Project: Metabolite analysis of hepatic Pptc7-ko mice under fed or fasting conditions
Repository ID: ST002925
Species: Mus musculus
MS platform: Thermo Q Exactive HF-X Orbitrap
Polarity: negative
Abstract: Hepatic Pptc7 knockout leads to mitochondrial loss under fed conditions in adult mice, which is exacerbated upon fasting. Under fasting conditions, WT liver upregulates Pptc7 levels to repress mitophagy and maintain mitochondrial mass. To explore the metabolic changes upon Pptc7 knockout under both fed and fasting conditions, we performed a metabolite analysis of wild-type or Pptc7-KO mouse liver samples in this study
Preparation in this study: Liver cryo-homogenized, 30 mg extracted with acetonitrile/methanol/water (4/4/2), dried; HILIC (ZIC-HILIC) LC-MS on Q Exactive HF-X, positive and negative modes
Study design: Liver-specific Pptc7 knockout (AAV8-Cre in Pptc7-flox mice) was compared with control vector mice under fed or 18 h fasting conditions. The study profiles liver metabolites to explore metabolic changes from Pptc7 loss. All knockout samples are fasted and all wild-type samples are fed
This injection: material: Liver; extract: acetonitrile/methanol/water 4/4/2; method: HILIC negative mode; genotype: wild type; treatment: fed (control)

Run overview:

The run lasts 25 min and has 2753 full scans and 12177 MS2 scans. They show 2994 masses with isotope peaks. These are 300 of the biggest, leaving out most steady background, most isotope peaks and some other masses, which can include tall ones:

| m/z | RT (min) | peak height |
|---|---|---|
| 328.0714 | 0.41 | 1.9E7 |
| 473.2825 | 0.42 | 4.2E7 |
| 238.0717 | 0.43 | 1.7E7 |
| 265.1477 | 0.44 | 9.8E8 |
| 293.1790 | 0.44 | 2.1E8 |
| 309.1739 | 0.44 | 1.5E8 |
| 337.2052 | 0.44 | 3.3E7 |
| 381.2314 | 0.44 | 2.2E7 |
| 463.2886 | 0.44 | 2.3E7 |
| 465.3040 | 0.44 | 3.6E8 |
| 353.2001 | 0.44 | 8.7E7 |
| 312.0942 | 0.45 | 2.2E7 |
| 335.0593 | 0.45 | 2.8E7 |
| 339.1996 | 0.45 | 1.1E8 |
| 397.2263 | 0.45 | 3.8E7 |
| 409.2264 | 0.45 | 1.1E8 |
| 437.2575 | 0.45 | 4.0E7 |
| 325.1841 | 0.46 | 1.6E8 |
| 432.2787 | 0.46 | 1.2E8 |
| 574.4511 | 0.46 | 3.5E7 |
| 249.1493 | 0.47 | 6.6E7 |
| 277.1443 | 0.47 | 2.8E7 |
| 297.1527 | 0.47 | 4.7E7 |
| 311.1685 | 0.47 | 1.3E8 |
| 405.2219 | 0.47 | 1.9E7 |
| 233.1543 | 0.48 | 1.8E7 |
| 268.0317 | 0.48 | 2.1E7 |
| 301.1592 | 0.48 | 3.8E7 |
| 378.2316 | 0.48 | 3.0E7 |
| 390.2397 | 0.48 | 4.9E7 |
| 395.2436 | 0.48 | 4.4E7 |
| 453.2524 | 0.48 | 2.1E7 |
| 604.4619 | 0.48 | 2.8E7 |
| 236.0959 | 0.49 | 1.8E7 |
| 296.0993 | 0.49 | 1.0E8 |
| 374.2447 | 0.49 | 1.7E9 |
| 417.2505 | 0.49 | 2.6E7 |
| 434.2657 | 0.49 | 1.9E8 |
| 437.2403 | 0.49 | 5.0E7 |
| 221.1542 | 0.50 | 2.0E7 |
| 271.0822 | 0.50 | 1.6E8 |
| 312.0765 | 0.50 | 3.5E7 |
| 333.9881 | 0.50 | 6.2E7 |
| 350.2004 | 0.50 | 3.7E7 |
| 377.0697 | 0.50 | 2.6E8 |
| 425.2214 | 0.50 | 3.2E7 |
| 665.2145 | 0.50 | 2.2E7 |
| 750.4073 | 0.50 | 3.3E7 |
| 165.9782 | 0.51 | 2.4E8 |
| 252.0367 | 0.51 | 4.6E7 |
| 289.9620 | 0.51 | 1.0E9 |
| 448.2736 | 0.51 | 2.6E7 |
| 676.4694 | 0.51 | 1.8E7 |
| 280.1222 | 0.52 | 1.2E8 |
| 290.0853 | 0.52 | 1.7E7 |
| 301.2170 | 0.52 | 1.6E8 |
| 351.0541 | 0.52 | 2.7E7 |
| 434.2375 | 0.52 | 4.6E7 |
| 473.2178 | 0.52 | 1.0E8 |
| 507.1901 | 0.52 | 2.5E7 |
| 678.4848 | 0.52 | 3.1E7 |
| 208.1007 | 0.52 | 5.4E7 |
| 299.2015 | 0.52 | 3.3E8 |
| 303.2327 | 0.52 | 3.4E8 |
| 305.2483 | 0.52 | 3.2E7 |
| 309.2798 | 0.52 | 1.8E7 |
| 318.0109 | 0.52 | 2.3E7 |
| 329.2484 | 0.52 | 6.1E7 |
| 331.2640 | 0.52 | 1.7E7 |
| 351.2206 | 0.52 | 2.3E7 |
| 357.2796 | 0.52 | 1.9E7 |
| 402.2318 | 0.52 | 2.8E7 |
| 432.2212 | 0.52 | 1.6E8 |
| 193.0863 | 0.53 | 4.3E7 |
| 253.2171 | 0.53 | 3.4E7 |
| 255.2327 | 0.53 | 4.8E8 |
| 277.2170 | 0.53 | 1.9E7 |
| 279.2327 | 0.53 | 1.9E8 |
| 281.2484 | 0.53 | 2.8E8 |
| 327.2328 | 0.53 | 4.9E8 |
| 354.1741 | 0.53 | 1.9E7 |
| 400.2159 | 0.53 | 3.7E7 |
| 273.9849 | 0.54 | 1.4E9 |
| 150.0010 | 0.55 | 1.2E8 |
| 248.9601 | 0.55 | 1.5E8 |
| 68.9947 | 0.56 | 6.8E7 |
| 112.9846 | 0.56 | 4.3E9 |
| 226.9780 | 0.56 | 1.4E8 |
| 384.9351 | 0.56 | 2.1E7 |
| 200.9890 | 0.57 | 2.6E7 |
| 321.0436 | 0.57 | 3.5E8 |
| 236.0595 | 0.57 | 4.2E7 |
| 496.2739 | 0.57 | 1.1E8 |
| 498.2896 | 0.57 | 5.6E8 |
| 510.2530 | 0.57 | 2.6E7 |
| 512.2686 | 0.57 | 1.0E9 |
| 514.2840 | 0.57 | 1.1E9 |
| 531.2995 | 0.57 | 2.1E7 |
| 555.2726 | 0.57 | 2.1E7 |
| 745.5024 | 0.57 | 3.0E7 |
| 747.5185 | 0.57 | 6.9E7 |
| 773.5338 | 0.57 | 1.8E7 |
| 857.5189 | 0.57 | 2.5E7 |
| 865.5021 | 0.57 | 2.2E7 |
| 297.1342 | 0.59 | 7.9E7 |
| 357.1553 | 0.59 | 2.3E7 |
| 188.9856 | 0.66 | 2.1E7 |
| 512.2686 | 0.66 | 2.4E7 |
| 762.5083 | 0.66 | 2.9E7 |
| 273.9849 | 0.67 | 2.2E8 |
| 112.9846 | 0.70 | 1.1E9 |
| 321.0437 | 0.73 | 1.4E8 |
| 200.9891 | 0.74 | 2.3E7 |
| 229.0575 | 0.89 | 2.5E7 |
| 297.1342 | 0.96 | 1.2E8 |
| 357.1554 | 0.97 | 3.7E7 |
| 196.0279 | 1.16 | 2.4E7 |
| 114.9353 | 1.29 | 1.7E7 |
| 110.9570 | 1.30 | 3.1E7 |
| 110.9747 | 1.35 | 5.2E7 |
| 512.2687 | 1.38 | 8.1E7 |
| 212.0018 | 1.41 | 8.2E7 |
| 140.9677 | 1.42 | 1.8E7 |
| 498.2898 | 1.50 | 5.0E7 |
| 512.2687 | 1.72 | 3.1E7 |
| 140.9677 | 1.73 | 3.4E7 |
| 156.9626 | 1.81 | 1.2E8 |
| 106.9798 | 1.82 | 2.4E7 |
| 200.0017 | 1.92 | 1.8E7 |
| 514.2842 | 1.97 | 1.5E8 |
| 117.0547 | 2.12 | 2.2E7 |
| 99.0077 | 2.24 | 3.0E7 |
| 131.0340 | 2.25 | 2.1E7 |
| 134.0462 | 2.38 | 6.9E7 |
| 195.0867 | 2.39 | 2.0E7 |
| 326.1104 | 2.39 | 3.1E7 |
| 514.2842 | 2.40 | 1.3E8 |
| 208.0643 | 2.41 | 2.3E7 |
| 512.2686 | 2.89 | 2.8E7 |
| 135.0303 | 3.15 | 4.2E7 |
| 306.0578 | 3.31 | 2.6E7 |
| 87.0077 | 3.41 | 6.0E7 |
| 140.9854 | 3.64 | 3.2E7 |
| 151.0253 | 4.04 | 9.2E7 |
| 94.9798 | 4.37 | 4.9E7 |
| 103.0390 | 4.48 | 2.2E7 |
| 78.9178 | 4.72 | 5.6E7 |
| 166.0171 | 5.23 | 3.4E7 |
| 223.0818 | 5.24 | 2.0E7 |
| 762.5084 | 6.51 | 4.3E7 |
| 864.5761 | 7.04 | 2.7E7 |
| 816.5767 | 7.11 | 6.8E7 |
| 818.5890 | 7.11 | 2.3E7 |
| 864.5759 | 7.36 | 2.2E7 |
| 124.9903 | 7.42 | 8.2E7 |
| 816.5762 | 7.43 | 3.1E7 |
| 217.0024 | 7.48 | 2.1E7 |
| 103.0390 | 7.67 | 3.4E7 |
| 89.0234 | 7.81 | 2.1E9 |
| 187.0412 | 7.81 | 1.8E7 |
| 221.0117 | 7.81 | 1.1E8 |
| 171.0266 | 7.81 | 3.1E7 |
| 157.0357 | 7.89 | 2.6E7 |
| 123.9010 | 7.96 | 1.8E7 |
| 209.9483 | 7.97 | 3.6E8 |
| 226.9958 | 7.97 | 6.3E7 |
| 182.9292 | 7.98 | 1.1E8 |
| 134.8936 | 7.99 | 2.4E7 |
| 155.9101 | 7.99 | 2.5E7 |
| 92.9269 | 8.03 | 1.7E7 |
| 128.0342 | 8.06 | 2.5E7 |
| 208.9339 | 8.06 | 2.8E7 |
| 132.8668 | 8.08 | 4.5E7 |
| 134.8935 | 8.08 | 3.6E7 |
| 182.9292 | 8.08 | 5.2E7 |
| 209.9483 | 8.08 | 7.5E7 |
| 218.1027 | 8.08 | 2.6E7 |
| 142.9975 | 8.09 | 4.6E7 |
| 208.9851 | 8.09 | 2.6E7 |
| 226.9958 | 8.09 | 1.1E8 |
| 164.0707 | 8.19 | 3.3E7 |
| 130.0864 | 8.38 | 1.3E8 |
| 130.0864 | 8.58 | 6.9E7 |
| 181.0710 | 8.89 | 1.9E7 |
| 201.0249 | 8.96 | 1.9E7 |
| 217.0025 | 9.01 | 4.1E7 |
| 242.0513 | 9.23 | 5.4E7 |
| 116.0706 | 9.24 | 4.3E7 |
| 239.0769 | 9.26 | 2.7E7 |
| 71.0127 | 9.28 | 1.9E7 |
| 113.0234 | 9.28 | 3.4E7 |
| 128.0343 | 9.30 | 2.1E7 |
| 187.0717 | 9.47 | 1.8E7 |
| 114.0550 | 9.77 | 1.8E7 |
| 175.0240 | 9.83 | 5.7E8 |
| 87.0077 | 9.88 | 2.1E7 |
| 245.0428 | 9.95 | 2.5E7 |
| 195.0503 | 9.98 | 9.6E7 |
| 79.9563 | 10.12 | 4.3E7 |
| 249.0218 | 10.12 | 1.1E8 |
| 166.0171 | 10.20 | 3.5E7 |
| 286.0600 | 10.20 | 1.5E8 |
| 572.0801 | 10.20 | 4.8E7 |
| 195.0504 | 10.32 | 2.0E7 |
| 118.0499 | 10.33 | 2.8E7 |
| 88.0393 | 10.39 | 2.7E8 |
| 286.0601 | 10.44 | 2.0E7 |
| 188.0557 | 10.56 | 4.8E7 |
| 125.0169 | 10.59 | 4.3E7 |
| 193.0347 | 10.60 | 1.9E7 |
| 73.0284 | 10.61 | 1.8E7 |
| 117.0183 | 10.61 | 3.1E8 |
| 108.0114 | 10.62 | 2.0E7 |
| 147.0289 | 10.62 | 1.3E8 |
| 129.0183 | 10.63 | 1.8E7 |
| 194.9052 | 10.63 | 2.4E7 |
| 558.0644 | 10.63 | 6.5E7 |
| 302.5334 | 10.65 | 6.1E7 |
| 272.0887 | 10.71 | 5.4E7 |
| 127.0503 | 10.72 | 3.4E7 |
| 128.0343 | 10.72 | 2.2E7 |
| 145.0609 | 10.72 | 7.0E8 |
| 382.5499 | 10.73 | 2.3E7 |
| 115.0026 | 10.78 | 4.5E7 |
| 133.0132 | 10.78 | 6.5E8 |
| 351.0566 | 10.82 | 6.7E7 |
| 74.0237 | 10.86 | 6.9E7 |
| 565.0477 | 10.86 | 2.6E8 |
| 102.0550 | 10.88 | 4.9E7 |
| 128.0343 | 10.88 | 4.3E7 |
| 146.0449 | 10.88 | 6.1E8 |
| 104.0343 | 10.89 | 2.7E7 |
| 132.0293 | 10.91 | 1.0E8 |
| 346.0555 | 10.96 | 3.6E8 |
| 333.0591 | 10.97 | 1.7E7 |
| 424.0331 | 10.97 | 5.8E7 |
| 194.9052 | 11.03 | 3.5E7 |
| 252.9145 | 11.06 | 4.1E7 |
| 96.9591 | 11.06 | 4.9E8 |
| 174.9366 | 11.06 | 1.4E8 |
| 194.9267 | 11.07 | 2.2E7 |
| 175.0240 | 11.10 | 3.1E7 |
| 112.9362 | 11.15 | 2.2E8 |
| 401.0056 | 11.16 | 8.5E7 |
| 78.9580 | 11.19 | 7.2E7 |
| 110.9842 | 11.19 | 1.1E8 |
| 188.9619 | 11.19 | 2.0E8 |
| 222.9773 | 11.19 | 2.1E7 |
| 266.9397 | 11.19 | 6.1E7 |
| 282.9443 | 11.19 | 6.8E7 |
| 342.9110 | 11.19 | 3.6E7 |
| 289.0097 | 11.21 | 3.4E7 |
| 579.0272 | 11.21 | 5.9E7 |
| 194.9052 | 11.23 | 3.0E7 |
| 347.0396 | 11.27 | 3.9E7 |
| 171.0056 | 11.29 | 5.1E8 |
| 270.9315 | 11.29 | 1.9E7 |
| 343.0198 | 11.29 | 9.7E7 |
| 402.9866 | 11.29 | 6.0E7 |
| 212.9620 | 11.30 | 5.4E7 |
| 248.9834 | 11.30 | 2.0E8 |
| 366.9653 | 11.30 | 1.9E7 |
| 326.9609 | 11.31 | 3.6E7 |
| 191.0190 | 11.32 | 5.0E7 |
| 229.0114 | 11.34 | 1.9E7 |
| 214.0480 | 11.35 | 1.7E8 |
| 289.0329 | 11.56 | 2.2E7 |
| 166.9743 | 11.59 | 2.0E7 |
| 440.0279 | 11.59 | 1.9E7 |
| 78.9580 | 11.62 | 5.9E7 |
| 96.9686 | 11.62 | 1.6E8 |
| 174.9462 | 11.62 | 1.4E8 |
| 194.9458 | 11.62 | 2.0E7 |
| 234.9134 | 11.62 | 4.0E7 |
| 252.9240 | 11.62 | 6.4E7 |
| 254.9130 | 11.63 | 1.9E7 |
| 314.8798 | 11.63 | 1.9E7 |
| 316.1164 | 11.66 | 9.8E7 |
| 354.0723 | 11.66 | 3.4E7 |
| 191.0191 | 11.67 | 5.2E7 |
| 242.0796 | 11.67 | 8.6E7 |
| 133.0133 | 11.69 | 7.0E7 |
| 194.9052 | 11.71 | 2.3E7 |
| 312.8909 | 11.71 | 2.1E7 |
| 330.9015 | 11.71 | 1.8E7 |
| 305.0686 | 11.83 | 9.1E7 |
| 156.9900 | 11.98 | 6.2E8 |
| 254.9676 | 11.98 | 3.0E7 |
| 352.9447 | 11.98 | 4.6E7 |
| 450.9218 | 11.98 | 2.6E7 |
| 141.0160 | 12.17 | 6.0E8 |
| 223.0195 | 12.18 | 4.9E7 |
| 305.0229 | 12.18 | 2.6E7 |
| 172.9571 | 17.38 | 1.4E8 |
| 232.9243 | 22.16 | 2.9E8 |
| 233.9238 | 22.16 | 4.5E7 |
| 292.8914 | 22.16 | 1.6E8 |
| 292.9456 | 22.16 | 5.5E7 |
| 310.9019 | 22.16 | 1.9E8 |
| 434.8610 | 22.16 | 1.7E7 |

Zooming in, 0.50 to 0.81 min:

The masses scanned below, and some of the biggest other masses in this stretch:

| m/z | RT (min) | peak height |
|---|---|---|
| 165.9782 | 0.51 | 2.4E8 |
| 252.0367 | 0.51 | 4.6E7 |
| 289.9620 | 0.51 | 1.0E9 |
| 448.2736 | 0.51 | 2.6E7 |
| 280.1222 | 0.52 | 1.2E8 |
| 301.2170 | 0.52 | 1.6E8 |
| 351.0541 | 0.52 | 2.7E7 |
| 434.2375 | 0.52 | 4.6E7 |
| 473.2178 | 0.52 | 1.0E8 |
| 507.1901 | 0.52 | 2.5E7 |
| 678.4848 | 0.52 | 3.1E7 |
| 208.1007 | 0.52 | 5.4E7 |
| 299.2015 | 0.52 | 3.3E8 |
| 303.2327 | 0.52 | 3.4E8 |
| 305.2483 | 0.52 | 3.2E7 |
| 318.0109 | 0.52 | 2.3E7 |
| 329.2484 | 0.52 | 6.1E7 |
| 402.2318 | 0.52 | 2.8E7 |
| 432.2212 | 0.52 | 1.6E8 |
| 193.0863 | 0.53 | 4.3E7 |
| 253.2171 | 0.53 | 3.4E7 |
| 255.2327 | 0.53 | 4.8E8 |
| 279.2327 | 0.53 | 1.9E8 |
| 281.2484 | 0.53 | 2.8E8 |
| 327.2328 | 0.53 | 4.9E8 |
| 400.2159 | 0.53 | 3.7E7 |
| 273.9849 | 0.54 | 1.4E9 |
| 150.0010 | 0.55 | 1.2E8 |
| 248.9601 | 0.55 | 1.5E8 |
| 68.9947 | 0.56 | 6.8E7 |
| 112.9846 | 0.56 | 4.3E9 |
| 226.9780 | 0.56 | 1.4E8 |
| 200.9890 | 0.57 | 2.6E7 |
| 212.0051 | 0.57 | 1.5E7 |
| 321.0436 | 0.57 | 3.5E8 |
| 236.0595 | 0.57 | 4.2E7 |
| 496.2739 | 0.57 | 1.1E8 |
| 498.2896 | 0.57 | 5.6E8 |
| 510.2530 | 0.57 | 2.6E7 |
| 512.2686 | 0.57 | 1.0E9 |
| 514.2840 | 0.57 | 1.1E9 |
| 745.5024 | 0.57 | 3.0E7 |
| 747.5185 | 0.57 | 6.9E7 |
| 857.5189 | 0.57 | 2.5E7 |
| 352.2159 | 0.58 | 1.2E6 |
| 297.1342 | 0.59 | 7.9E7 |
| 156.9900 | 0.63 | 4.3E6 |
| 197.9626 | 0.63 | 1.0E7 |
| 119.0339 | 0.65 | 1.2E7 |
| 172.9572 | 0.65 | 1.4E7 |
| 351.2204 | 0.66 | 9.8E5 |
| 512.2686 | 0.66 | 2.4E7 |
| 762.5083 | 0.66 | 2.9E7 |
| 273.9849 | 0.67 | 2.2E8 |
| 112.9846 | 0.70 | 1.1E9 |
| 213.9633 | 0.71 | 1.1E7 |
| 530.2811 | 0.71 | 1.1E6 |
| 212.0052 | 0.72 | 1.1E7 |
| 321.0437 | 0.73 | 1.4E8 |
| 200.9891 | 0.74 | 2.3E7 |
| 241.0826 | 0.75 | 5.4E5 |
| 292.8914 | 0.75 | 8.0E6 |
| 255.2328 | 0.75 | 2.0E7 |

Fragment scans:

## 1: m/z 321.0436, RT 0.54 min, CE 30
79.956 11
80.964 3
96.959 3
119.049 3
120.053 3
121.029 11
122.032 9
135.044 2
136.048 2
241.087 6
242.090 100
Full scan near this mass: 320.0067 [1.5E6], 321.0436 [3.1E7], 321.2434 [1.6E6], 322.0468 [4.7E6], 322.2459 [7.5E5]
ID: C15H13O6S-; most likely C15H14O6S as [M-H]-. No structure assigned. Much of the strong signal is not assigned to this ion.

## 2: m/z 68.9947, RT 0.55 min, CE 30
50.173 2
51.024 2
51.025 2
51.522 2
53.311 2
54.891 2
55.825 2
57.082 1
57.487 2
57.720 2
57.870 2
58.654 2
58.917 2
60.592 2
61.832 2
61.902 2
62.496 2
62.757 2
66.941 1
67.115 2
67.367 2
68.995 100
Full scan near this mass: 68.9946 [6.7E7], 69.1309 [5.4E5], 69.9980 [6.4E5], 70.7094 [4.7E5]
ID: Reads as inorganic or metal-containing ion. (p = 0.65)

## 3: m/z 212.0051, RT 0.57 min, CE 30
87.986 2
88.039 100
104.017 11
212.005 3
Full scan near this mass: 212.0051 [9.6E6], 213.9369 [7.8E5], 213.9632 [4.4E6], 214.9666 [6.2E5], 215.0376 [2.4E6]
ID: Tentative composition C5H10NO4S2-. A better scan would help confirm this. (p = 0.89).
Peak formulas, by exact mass:
m/z 88.039 C3H6NO2-
m/z 104.017 C3H6NOS-
m/z 212.005 C5H10NO4S2- (precursor)

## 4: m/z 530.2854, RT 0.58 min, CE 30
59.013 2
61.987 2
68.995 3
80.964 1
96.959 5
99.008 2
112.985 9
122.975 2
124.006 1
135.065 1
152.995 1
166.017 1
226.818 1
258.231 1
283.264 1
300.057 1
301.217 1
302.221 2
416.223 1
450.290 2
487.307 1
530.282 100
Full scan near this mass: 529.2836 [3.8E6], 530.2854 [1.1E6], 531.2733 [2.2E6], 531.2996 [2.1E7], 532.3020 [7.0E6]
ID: No annotation.

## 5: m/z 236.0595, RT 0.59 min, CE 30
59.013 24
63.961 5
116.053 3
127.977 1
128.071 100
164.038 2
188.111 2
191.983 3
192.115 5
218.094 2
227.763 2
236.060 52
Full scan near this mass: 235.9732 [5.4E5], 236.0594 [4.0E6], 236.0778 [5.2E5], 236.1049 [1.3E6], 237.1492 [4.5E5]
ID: C8H14NO5S-; most likely C8H15NO5S as [M-H]-. No structure assigned. (p = 0.85).
Peak formulas, by exact mass:
m/z 59.013 C2H3O2-
m/z 128.071 C6H10NO2-
m/z 236.060 C8H14NO5S- (precursor)

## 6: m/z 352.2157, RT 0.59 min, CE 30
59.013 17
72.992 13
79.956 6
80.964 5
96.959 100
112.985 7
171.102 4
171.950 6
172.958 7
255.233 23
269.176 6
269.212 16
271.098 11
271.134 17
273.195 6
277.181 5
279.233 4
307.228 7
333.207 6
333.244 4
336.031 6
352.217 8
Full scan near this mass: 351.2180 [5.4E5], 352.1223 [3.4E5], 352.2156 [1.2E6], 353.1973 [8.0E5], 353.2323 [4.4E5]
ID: No annotation.

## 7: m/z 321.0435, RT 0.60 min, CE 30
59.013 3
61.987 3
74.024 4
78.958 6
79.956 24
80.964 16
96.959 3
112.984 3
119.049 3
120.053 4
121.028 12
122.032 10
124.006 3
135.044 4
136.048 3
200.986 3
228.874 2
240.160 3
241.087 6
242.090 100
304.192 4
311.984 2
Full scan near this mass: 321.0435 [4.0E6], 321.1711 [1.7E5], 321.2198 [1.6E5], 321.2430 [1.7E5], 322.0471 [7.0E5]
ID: C15H13O6S-; most likely C15H14O6S as [M-H]-. No structure assigned. Much of the strong signal is not assigned to this ion.

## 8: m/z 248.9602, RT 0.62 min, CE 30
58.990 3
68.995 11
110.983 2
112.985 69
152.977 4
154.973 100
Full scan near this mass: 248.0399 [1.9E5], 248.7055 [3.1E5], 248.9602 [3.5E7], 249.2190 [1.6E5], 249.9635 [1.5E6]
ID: Reads as inorganic or metal-containing ion. (p = 0.80)

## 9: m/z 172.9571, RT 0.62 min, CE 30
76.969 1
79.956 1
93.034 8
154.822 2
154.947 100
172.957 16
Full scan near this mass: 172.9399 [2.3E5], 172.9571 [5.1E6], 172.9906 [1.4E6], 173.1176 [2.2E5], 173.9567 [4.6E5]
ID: Losses from the precursor: H2O to 154.947. Ranked ion formulas (unconfirmed): C5H2ClN2OS-, score 0.38.

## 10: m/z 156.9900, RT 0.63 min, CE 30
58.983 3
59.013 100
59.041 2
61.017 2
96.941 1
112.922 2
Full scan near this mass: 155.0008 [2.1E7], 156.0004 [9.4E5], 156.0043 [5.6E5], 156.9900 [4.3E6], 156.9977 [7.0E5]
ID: Losses from the precursor: H3PO4 to 59.013.

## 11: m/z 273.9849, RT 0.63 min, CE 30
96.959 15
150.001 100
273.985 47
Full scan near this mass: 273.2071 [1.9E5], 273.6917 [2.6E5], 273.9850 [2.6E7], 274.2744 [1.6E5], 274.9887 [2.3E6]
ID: C9H8NO5S2-; most likely C9H9NO5S2 as [M-H]-. No structure assigned. (p = 0.99).
Chance of each structure for C9H9NO5S2 [M-H]-:
O=c1c2ccccc2sn1CCOS(=O)(=O)O (in silico), p=0.08
O=c1sc2ccccc2n1CCOS(=O)(=O)O (in silico), p=0.04
other, p=0.88
Peak formulas, by exact mass:
m/z 96.959 HO4S-
m/z 150.001 C7H4NOS-
m/z 273.985 C9H8NO5S2- (precursor)

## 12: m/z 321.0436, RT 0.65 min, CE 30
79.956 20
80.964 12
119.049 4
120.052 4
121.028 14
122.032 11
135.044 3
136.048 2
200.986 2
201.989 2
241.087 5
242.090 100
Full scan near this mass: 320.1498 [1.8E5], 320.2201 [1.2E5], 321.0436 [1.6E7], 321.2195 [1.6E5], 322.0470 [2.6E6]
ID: C15H13O6S-; most likely C15H14O6S as [M-H]-. No structure assigned. Much of the strong signal is not assigned to this ion.

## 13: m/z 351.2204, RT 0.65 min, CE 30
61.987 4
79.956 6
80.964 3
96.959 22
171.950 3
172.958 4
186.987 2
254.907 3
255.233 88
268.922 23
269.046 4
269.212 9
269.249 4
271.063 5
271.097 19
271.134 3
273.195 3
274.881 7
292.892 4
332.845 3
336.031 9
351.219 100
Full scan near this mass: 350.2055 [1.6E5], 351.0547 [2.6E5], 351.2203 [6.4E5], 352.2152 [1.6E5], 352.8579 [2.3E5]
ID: Tentative composition C17H35O5S-. This ion alone may not settle the call.

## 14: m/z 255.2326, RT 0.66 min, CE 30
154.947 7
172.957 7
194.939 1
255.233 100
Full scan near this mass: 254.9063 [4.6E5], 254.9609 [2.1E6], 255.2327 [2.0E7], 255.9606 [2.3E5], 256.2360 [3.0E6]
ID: C16H31O2-; most likely C16H32O2 as [M-H]-. No structure assigned.

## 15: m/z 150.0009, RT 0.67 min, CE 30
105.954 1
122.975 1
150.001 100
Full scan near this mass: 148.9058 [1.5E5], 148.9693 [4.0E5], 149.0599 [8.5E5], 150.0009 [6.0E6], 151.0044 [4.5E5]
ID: Ion formula C7H4NOS-; adduct and structure open. May be an in-source fragment.

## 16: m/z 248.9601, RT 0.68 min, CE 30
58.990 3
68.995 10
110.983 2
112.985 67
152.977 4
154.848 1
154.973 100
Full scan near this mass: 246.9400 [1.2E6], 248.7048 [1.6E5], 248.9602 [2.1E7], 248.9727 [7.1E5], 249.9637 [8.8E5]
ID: Reads as inorganic or metal-containing ion. (p = 0.80)

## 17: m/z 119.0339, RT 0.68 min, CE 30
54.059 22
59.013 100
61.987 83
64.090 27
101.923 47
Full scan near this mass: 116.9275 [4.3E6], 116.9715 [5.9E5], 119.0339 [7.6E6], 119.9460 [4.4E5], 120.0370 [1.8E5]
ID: The ion at 59.013 would be the monomer if this is a proton-bound dimer. Losses from the precursor: C2H4O2 to 59.013.

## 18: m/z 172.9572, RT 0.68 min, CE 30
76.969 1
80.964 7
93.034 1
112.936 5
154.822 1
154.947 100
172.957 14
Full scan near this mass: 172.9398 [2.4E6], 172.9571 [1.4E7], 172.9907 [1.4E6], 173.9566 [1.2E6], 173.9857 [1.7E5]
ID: Reads as inorganic or metal-containing ion. (p = 0.80)

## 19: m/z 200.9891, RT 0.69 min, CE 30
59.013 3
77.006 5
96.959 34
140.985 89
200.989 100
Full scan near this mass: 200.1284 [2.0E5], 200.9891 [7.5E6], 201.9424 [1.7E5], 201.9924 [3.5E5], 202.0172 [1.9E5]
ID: Reads as inorganic or metal-containing ion. (p = 0.80)

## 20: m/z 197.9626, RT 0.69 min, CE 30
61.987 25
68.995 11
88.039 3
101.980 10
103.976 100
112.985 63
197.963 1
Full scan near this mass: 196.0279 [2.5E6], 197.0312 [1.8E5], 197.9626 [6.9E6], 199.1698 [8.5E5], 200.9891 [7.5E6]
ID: Reads as inorganic or metal-containing ion. (p = 0.80)

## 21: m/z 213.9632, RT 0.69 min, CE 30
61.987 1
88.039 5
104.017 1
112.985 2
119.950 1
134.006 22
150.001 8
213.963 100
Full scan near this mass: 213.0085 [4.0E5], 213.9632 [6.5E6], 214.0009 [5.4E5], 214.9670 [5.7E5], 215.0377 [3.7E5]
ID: Tentatively 2-Benzothiazolesulfonic acid, O=S(=O)(O)c1nc2ccccc2s1 (C7H5NO3S2, [M-H]-). (p = 0.60).
Chance of each structure for C7H5NO3S2 [M-H]-:
2-Benzothiazolesulfonic acid, O=S(=O)(O)c1nc2ccccc2s1, p=0.60
other, p=0.40
Peak formulas, by exact mass:
m/z 134.006 C7H4NS- (loss of SO3)
m/z 150.001 C7H4NOS- (loss of O2S)
m/z 213.963 C7H4NO3S2- (precursor)

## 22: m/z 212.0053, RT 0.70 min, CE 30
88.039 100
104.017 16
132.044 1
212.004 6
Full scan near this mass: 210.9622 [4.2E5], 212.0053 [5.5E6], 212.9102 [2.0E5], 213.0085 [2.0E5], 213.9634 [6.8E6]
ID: Tentative composition C5H10NO4S2-. A better scan would help confirm this. (p = 0.89).
Peak formulas, by exact mass:
m/z 88.039 C3H6NO2-
m/z 104.017 C3H6NOS-
m/z 212.004 C5H10NO4S2- (precursor)

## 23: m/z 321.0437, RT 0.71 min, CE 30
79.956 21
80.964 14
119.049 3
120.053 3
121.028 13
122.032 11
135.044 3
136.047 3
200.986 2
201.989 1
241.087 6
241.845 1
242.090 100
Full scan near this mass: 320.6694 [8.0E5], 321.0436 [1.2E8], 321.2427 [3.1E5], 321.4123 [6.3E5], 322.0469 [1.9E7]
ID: C15H13O6S-; most likely C15H14O6S as [M-H]-. No structure assigned. Much of the strong signal is not assigned to this ion.

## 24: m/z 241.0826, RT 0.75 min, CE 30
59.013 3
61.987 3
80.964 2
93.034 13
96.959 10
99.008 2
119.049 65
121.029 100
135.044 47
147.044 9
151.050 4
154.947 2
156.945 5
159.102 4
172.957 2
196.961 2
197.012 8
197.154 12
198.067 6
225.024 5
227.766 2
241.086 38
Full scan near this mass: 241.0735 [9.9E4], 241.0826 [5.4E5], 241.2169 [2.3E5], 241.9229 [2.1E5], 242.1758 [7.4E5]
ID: Tentative composition C10H13N2O5-. (p = 0.52).
Peak formulas, by exact mass:
m/z 93.034 C6H5O-
m/z 119.049 C8H7O-
m/z 121.029 C7H5O2-
m/z 135.044 C8H7O2-
m/z 147.044 C9H7O2- (loss of CH6N2O3)
m/z 151.050 C7H7N2O2- (loss of C3H6O3)

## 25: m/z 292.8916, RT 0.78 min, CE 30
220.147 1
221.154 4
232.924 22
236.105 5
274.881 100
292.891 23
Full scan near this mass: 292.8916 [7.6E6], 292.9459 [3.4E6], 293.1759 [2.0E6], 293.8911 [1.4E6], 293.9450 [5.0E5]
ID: Reads as inorganic or metal-containing ion. (p = 0.80)

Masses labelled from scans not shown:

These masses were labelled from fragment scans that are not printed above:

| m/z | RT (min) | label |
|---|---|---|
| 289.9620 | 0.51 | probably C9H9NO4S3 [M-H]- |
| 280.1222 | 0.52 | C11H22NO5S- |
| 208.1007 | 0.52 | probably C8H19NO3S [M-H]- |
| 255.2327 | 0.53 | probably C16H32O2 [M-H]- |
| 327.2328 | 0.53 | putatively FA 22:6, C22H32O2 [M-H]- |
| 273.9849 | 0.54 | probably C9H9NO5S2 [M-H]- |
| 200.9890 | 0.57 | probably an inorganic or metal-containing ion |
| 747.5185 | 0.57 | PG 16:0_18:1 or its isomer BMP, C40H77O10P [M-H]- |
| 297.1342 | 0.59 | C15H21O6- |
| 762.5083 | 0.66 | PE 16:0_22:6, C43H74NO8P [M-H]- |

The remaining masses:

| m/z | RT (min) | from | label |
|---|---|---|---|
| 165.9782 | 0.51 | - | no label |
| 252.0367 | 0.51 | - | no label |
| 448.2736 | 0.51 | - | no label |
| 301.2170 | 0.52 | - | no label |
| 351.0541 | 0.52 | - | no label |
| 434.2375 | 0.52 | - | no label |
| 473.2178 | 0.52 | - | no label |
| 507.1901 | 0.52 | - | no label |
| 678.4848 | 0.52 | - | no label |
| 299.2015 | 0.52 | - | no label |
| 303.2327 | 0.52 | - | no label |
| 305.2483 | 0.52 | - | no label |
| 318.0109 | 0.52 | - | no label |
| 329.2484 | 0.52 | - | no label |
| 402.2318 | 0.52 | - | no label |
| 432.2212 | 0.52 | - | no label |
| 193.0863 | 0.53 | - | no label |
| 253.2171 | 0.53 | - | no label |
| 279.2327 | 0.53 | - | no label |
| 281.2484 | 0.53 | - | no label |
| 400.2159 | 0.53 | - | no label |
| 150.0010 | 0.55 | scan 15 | probably C7H4NOS- |
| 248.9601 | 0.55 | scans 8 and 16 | probably an inorganic or metal-containing ion |
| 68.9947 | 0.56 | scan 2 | probably an inorganic or metal-containing ion |
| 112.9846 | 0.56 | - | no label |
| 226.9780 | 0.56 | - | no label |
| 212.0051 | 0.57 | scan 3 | tentatively C5H10NO4S2- |
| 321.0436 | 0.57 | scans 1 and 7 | probably C15H14O6S [M-H]- (the spectrum may be mixed) |
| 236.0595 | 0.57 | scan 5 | probably C8H15NO5S [M-H]- |
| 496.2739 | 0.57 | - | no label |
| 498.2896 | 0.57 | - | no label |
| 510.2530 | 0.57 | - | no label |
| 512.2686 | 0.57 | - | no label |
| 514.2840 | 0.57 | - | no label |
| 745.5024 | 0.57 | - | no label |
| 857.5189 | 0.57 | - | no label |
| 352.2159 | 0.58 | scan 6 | no label |
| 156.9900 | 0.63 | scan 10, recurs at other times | no label (perhaps background, or a peak's tail) |
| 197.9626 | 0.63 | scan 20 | probably an inorganic or metal-containing ion |
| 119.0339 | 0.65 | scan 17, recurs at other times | no label (perhaps background, or a peak's tail) |
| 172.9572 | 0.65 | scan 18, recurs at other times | probably an inorganic or metal-containing ion (perhaps background, or a peak's tail) |
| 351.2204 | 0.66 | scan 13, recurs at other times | tentatively C17H35O5S- (perhaps background, or a peak's tail) |
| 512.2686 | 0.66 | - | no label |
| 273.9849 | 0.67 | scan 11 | probably C9H9NO5S2 [M-H]- |
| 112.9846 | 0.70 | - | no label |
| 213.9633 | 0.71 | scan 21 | tentatively 2-Benzothiazolesulfonic acid, C7H5NO3S2 [M-H]-, usually a lab contaminant |
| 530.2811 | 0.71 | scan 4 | no label |
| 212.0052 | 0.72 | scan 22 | tentatively C5H10NO4S2- |
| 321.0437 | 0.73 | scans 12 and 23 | probably C15H14O6S [M-H]- (the spectrum may be mixed) |
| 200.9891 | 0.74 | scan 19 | probably an inorganic or metal-containing ion |
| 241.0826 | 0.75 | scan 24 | tentatively C10H13N2O5- |
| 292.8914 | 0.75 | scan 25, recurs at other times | probably an inorganic or metal-containing ion (perhaps background, or a peak's tail) |
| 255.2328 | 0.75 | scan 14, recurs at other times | probably C16H32O2 [M-H]- (perhaps background, or a peak's tail) |